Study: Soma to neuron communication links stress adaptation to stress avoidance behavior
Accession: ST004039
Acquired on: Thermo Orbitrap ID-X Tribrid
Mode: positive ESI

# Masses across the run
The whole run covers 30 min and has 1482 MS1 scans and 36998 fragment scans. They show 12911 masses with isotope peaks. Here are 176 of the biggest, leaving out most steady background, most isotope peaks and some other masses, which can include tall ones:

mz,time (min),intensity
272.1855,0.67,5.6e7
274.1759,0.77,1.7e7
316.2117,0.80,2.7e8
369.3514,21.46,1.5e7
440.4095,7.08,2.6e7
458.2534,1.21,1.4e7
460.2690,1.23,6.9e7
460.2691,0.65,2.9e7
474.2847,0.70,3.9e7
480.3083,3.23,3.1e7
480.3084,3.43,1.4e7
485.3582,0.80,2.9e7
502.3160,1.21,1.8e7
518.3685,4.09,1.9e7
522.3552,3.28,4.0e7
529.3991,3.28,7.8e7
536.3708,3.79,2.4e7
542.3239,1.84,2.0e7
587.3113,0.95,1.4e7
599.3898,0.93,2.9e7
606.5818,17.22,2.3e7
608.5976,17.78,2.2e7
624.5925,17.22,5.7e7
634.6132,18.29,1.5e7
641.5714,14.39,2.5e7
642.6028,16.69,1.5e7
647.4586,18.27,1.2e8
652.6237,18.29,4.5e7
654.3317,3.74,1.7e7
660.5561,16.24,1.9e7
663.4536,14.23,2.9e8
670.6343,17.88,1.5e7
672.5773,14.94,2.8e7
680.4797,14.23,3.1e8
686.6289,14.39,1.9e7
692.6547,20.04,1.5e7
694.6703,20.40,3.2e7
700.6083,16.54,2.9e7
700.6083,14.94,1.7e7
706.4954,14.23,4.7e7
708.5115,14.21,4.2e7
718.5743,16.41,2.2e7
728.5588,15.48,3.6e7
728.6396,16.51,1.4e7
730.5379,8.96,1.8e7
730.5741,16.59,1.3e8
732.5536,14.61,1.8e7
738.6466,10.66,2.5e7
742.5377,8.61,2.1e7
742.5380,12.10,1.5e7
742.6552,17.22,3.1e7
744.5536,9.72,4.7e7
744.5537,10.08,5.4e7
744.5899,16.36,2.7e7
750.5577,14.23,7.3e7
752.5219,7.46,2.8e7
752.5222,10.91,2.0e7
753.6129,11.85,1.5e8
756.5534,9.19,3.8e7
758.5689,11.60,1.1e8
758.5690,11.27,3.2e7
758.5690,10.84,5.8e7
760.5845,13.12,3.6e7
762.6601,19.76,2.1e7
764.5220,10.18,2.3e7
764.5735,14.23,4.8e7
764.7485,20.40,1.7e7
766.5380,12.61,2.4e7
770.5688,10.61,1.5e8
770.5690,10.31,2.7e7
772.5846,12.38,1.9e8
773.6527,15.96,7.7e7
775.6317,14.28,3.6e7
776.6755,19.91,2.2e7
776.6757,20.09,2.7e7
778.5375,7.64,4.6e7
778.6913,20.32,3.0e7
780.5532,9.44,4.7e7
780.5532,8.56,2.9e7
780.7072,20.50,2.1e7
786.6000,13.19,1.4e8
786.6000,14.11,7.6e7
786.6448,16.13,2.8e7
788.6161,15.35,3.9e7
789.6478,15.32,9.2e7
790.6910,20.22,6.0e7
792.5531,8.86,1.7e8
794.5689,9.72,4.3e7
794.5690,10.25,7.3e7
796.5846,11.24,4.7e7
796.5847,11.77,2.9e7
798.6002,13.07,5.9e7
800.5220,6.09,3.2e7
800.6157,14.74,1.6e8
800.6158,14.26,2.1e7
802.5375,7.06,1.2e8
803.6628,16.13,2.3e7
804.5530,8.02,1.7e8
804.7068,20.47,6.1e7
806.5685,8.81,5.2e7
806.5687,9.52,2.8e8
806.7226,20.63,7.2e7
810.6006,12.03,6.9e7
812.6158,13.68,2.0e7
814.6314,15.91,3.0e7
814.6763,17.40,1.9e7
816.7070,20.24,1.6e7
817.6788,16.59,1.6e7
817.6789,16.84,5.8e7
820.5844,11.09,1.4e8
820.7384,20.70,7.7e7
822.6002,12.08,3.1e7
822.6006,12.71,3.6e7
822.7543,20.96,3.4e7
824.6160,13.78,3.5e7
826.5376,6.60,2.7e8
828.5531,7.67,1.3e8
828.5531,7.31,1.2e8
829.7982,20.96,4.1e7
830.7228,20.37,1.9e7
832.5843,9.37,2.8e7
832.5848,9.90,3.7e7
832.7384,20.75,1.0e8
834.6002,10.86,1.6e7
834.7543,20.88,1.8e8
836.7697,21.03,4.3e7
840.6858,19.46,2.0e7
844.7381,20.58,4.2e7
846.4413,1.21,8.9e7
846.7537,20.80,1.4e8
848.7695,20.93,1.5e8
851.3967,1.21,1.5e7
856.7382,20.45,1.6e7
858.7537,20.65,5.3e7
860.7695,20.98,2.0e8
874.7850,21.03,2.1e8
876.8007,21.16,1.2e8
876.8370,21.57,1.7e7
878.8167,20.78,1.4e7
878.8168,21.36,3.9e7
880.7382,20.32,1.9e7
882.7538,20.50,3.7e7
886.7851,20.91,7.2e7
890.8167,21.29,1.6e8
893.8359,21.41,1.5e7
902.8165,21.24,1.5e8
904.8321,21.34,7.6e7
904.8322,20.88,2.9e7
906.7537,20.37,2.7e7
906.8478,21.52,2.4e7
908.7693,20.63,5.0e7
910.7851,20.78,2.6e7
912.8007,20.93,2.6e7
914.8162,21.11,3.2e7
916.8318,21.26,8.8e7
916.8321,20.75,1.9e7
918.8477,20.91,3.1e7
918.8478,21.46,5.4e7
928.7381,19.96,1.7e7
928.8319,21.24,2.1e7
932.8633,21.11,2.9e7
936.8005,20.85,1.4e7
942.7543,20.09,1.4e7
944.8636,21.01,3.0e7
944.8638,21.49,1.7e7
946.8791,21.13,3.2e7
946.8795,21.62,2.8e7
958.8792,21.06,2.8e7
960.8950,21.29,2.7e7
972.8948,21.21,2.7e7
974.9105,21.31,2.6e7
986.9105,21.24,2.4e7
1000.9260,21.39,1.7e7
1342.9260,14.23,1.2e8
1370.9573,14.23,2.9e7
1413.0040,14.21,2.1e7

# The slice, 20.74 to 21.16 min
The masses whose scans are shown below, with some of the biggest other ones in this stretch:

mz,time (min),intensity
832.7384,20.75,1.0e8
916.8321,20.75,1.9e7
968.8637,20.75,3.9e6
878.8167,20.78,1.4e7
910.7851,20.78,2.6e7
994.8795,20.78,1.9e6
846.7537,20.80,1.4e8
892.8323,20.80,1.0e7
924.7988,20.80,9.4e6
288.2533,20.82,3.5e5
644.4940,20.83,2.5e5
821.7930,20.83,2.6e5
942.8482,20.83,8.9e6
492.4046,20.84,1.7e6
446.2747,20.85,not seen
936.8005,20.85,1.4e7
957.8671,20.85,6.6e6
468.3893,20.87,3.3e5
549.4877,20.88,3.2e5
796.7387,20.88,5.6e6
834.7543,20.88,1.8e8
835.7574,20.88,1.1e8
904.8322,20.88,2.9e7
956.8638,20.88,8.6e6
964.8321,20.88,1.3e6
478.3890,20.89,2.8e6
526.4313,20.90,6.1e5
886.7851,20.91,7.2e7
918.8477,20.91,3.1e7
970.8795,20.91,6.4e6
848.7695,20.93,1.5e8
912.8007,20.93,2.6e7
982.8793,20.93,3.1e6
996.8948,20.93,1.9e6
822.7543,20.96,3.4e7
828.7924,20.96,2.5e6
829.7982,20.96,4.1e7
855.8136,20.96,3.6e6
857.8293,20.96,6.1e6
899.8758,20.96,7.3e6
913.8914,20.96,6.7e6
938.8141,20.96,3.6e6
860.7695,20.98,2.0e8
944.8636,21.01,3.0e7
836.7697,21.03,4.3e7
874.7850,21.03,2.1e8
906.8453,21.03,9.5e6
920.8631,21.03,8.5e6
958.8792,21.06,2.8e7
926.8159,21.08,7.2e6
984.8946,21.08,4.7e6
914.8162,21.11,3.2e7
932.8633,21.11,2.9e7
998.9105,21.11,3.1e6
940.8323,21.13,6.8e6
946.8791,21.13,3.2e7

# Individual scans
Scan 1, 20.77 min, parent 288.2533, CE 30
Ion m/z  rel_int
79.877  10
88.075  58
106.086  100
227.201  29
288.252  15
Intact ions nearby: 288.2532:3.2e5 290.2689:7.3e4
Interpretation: Lauryl diethanolamide, CCCCCCCCCCCC(=O)N(CCO)CCO or a close isomer (C16H33NO3, [M+H]+). Confidence 0.99. Class: Fatty Acyls.
Assigned peaks:
- 88.075 C4H10NO+
- 106.086 C4H12NO2+ loss of C12H22O
- 288.252 C16H34NO3+ precursor
Candidates for C16H33NO3 [M+H]+, with the chance of each:
- Lauryl diethanolamide, CCCCCCCCCCCC(=O)N(CCO)CCO, p=16%
- none of these, p=84%

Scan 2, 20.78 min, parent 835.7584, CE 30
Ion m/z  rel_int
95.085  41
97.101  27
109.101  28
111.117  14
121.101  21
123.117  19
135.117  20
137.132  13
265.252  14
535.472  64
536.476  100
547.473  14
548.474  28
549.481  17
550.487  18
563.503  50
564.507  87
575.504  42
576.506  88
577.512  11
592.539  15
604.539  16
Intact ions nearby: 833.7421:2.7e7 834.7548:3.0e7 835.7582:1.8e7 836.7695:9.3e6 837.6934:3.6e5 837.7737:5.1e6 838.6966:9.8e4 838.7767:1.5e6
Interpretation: The ion is C52H100NO6+. The selected precursor is its M+1 isotope peak.

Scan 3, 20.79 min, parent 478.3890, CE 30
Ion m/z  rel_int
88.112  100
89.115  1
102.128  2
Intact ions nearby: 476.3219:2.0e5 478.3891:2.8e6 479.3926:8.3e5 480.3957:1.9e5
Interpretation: The ion is C29H52NO4+. Confidence 0.92.
Assigned peaks:
- 88.112 C5H14N+

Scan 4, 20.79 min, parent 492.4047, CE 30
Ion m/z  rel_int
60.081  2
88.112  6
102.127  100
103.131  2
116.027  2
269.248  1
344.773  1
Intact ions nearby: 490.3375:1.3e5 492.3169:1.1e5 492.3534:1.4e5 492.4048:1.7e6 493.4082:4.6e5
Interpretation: Ion formula probably C30H54NO4+. Confidence 0.65.
Assigned peaks:
- 88.112 C5H14N+
- 102.127 C6H16N+

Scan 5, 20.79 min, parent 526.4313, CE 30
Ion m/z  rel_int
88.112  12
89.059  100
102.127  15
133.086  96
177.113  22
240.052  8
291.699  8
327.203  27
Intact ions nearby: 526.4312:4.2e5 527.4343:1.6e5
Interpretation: Ion C27H60NO8+, likely [M+NH4]+ of C27H56O8; structure open. Confidence 0.97. Class: Organooxygen compounds.
Candidates for C27H56O8 [M+NH4]+, with the chance of each:
- CCCCCCCCCCCCCOCCOCCOCCOCCOCCOCCOCCO, p=19%
- CCCCCCCCCCCC(C)OCCOCCOCCOCCOCCOCCOCCO (in silico), p=10%
- none of these, p=71%

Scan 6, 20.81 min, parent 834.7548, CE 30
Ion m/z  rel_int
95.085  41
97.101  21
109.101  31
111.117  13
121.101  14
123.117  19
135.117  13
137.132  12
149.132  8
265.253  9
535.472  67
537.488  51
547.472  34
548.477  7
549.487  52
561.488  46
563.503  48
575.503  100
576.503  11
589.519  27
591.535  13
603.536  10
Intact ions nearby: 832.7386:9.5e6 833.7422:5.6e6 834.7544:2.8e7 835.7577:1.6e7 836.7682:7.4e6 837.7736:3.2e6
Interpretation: Level 3: TG 49:2 | C52H96O6 | [M+NH4]+.
Assigned peaks:
- 95.085 C7H11+
- 97.101 C7H13+
- 109.101 C8H13+
- 111.117 C8H15+
- 121.101 C9H13+
- 123.117 C9H15+
- 135.117 C10H15+
- 137.132 C10H17+
- 149.132 C11H17+
- 535.472 C34H63O4+
- 537.488 C34H65O4+
- 547.472 C35H63O4+
- 549.487 C35H65O4+
- 561.488 C36H65O4+
- 563.503 C36H67O4+
- 575.503 C37H67O4+
- 589.519 C38H69O4+
- 591.535 C38H71O4+

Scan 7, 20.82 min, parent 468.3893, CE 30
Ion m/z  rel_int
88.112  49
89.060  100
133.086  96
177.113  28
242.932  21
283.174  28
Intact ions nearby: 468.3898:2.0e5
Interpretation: The ion is C24H54NO7+. Confidence 0.93.
Assigned peaks:
- 283.174 C12H27O7+ loss of C12H27N

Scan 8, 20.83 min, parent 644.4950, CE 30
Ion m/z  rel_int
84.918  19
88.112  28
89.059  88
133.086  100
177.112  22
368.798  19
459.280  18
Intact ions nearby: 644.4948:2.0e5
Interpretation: The ion is C32H70NO11+. Confidence 0.96.
Assigned peaks:
- 89.059 C4H9O2+
- 133.086 C6H13O3+
- 177.112 C8H17O4+
- 459.280 C20H43O11+ loss of C12H27N

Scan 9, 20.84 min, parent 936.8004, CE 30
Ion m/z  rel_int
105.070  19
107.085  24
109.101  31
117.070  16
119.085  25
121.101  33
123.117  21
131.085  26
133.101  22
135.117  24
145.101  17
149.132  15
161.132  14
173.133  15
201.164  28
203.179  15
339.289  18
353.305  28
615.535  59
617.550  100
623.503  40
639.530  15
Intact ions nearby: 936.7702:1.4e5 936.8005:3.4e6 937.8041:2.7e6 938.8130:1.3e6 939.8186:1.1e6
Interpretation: triacylglycerol; TG 57:7; C60H102O6; [M+NH4]+. Sum composition; the individual chains are not resolved.
Assigned peaks:
- 105.070 C8H9+
- 107.085 C8H11+
- 109.101 C8H13+
- 117.070 C9H9+
- 119.085 C9H11+
- 121.101 C9H13+
- 123.117 C9H15+
- 131.085 C10H11+
- 133.101 C10H13+
- 135.117 C10H15+
- 145.101 C11H13+
- 149.132 C11H17+
- 161.132 C12H17+
- 173.133 C13H17+
- 201.164 C15H21+
- 203.179 C15H23+
- 339.289 C21H39O3+
- 353.305 C22H41O3+
- 615.535 C40H71O4+
- 617.550 C40H73O4+
- 623.503 C41H67O4+

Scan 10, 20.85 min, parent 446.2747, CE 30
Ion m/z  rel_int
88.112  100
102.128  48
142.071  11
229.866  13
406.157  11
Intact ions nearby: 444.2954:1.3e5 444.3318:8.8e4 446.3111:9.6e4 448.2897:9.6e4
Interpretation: Formula candidates: C22H40NO8+ 0.32. Low-mass fragments fit 102.128 C6H16N+, 88.112 C5H14N+.

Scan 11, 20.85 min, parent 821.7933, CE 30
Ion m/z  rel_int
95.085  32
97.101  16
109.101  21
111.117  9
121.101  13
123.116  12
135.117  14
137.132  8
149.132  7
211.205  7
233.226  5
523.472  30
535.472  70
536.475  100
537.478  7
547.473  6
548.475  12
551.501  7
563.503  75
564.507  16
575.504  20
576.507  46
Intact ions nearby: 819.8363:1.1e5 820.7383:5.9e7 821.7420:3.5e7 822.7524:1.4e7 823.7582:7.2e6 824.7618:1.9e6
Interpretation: Low-mass fragments fit 149.132 C11H17+, 137.132 C10H17+, 135.117 C10H15+, 123.116 C9H15+, 121.101 C9H13+, 111.117 C8H15+, 109.101 C8H13+, 97.101 C7H13+, 95.085 C7H11+. The spectrum may be mixed.

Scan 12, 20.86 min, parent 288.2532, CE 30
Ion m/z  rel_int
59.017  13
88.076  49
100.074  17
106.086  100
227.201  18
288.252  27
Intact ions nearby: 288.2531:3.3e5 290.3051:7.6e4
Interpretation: Lauryl diethanolamide, CCCCCCCCCCCC(=O)N(CCO)CCO or a close isomer (C16H33NO3, [M+H]+). Confidence 0.98.
Assigned peaks:
- 88.076 C4H10NO+
- 106.086 C4H12NO2+ loss of C12H22O
- 288.252 C16H34NO3+ precursor
Candidates for C16H33NO3 [M+H]+, with the chance of each:
- Lauryl diethanolamide, CCCCCCCCCCCC(=O)N(CCO)CCO, p=16%
- none of these, p=84%

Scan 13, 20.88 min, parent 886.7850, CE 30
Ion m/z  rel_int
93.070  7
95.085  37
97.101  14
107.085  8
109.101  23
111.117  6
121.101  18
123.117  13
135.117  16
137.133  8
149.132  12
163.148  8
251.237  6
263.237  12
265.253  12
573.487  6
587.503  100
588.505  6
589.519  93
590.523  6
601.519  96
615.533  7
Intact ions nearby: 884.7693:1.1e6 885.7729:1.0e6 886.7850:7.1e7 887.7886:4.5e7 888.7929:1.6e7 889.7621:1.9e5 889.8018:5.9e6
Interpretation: Lipid: TG 53:4 (C56H100O6, [M+NH4]+).
Assigned peaks:
- 93.070 C7H9+
- 95.085 C7H11+
- 97.101 C7H13+
- 107.085 C8H11+
- 109.101 C8H13+
- 111.117 C8H15+
- 121.101 C9H13+
- 123.117 C9H15+
- 135.117 C10H15+
- 137.133 C10H17+
- 149.132 C11H17+
- 163.148 C12H19+
- 251.237 C17H31O+
- 263.237 C18H31O+
- 265.253 C18H33O+
- 573.487 C37H65O4+
- 587.503 C38H67O4+
- 589.519 C38H69O4+
- 601.519 C39H69O4+
- 615.533 C40H71O4+

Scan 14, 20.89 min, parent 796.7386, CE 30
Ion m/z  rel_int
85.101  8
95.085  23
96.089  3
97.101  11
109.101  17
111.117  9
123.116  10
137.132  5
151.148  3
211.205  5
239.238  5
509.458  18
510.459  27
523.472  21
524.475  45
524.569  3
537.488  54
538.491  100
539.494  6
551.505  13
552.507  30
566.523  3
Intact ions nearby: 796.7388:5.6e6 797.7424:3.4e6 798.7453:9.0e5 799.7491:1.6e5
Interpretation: Lipid: TG 46:0 (C49H94O6, [M+NH4]+).
Assigned peaks:
- 85.101 C6H13+
- 95.085 C7H11+
- 97.101 C7H13+
- 109.101 C8H13+
- 111.117 C8H15+
- 123.116 C9H15+
- 137.132 C10H17+
- 211.205 C14H27O+
- 523.472 C33H63O4+
- 537.488 C34H65O4+

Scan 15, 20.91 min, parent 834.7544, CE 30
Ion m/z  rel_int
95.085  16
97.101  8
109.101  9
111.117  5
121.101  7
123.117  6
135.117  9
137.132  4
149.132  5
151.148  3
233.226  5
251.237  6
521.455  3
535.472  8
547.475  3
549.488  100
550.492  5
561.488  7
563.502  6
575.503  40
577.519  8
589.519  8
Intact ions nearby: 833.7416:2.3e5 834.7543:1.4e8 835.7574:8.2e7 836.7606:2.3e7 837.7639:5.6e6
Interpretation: [M+NH4]+ of TG 49:2, C52H96O6 (rule-based lipid annotation).
Assigned peaks:
- 95.085 C7H11+
- 97.101 C7H13+
- 109.101 C8H13+
- 111.117 C8H15+
- 121.101 C9H13+
- 123.117 C9H15+
- 135.117 C10H15+
- 137.132 C10H17+
- 149.132 C11H17+
- 233.226 C17H29+
- 251.237 C17H31O+
- 535.472 C34H63O4+
- 549.488 C35H65O4+
- 561.488 C36H65O4+
- 563.502 C36H67O4+
- 575.503 C37H67O4+
- 577.519 C37H69O4+
- 589.519 C38H69O4+

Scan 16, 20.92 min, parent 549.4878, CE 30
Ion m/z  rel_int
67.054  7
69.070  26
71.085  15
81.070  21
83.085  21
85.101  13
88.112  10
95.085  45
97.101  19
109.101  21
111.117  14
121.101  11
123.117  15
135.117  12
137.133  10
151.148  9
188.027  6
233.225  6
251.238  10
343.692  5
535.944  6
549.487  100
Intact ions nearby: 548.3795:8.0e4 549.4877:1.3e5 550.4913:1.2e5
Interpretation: Appears at about the same time as scan 6, whose fragments include this mass, so it may be a piece broken off in the ion source. Without that clue: Low-mass fragments fit 151.148 C11H19+, 135.117 C10H15+, 121.101 C9H13+, 111.117 C8H15+, 109.101 C8H13+, 97.101 C7H13+, 95.085 C7H11+, 88.112 C5H14N+, 85.101 C6H13+, 83.085 C6H11+, 81.070 C6H9+, 71.085 C5H11+, 69.070 C5H9+, 67.054 C5H7+.

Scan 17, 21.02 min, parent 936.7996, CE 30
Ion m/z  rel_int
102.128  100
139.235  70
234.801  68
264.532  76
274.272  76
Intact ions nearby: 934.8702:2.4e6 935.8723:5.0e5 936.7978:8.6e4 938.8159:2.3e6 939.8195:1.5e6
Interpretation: The ion is C60H106NO6+. A better scan would help confirm this. Much of the strong signal is not assigned to this ion.

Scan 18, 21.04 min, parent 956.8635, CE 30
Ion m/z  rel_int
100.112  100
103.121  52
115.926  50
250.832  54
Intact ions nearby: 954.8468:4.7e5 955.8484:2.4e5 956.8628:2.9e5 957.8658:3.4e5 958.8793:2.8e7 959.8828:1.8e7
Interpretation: Ion formula probably C61H114NO6+. Much of the strong signal is not assigned to this ion.

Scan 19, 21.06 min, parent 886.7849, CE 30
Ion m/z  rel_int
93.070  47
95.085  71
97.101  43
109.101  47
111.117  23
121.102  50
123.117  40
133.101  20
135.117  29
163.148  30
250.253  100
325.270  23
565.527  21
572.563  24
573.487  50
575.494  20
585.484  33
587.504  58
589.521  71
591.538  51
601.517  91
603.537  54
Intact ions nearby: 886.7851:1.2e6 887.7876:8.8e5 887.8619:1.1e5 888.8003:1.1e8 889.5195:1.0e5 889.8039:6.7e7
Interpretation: The ion is C56H104NO6+. Confidence 1.00. Class: Glycerolipids.
Assigned peaks:
- 93.070 C7H9+
- 95.085 C7H11+
- 97.101 C7H13+
- 109.101 C8H13+
- 111.117 C8H15+
- 121.102 C9H13+
- 123.117 C9H15+
- 133.101 C10H13+
- 135.117 C10H15+
- 163.148 C12H19+
- 250.253 C17H32N+
- 573.487 C37H65O4+
- 587.504 C38H67O4+
- 601.517 C39H69O4+

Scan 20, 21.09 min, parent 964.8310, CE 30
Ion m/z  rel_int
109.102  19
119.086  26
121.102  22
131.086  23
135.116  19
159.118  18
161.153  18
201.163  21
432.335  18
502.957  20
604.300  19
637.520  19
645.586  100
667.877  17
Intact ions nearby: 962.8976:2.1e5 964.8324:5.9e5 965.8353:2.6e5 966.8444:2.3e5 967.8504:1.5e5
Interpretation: The ion is C60H111NNaO6+. This ion alone may not settle the call.

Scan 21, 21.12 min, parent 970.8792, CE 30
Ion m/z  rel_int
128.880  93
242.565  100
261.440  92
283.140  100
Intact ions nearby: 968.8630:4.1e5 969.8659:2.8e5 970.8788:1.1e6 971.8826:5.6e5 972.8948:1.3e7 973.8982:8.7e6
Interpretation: Ion formula probably C62H116NO6+. A better scan would help confirm this. Much of the strong signal is not assigned to this ion.

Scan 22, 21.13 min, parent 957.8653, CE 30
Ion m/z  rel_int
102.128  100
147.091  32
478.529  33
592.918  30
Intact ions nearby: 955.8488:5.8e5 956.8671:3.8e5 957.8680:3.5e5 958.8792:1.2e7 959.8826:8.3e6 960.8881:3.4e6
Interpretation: Ion formula probably C61H114NO6+. The selected precursor is its M+1 isotope peak. Confidence 0.82.

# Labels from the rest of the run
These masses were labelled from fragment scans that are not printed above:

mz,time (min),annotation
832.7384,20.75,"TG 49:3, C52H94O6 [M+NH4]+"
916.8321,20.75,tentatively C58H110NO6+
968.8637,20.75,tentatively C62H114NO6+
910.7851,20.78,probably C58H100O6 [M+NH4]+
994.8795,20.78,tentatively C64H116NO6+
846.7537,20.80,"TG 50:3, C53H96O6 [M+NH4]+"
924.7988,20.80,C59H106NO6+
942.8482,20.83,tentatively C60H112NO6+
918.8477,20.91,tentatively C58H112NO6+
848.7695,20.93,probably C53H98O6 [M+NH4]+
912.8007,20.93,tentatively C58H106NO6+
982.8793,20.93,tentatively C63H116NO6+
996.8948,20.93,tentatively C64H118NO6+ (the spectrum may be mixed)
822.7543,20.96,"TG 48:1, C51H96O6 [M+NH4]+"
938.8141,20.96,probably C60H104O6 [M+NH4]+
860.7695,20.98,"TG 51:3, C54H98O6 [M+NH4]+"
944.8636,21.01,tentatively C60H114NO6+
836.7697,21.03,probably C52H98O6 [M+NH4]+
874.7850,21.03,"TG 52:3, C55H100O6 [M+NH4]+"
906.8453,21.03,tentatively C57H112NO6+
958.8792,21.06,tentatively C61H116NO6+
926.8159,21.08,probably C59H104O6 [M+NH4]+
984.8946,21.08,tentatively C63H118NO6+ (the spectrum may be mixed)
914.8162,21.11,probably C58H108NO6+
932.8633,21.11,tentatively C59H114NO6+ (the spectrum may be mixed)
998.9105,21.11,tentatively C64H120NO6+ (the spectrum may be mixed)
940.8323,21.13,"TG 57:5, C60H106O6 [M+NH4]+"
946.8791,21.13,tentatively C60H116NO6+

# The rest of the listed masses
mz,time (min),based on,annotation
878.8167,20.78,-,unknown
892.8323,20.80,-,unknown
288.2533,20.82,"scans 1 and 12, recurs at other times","Lauryl diethanolamide or an isomer, C16H33NO3 [M+H]+, usually a lab contaminant (perhaps background, or a peak's tail)"
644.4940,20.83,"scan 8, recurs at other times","C32H70NO11+ (perhaps background, or a peak's tail)"
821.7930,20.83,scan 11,unknown
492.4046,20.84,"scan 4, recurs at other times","tentatively C30H54NO4+ (perhaps background, or a peak's tail)"
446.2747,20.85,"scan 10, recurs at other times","unknown (perhaps background, or a peak's tail)"
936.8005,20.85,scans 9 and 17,"TG 57:7, C60H102O6 [M+NH4]+"
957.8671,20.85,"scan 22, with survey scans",probably an isotope peak of 956.8638
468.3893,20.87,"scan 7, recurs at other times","C24H54NO7+ (perhaps background, or a peak's tail)"
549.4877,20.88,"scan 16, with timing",probably an in-source fragment of the molecule that gives 834.7543 (TG 49:2)
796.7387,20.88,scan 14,"TG 46:0, C49H94O6 [M+NH4]+"
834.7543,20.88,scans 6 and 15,"TG 49:2, C52H96O6 [M+NH4]+"
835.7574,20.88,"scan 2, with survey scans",probably an isotope peak of 834.7543
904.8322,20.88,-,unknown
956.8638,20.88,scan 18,tentatively C61H114NO6+ (the spectrum may be mixed)
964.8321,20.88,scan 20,probably C60H111NNaO6+
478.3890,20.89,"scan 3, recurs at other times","C29H52NO4+ (perhaps background, or a peak's tail)"
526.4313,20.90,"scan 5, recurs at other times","probably C27H56O8 [M+NH4]+ (perhaps background, or a peak's tail)"
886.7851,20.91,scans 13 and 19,"TG 53:4, C56H100O6 [M+NH4]+"
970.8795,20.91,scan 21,tentatively C62H116NO6+ (the spectrum may be mixed)
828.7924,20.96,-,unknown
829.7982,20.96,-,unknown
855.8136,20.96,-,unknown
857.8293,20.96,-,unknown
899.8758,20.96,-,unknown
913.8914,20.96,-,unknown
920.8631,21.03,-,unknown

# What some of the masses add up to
- At 20.88 min, 2 masses probably come from one molecule, TG 49:2 (C52H96O6): 834.7543 [M+NH4]+ and 549.4877 fragment.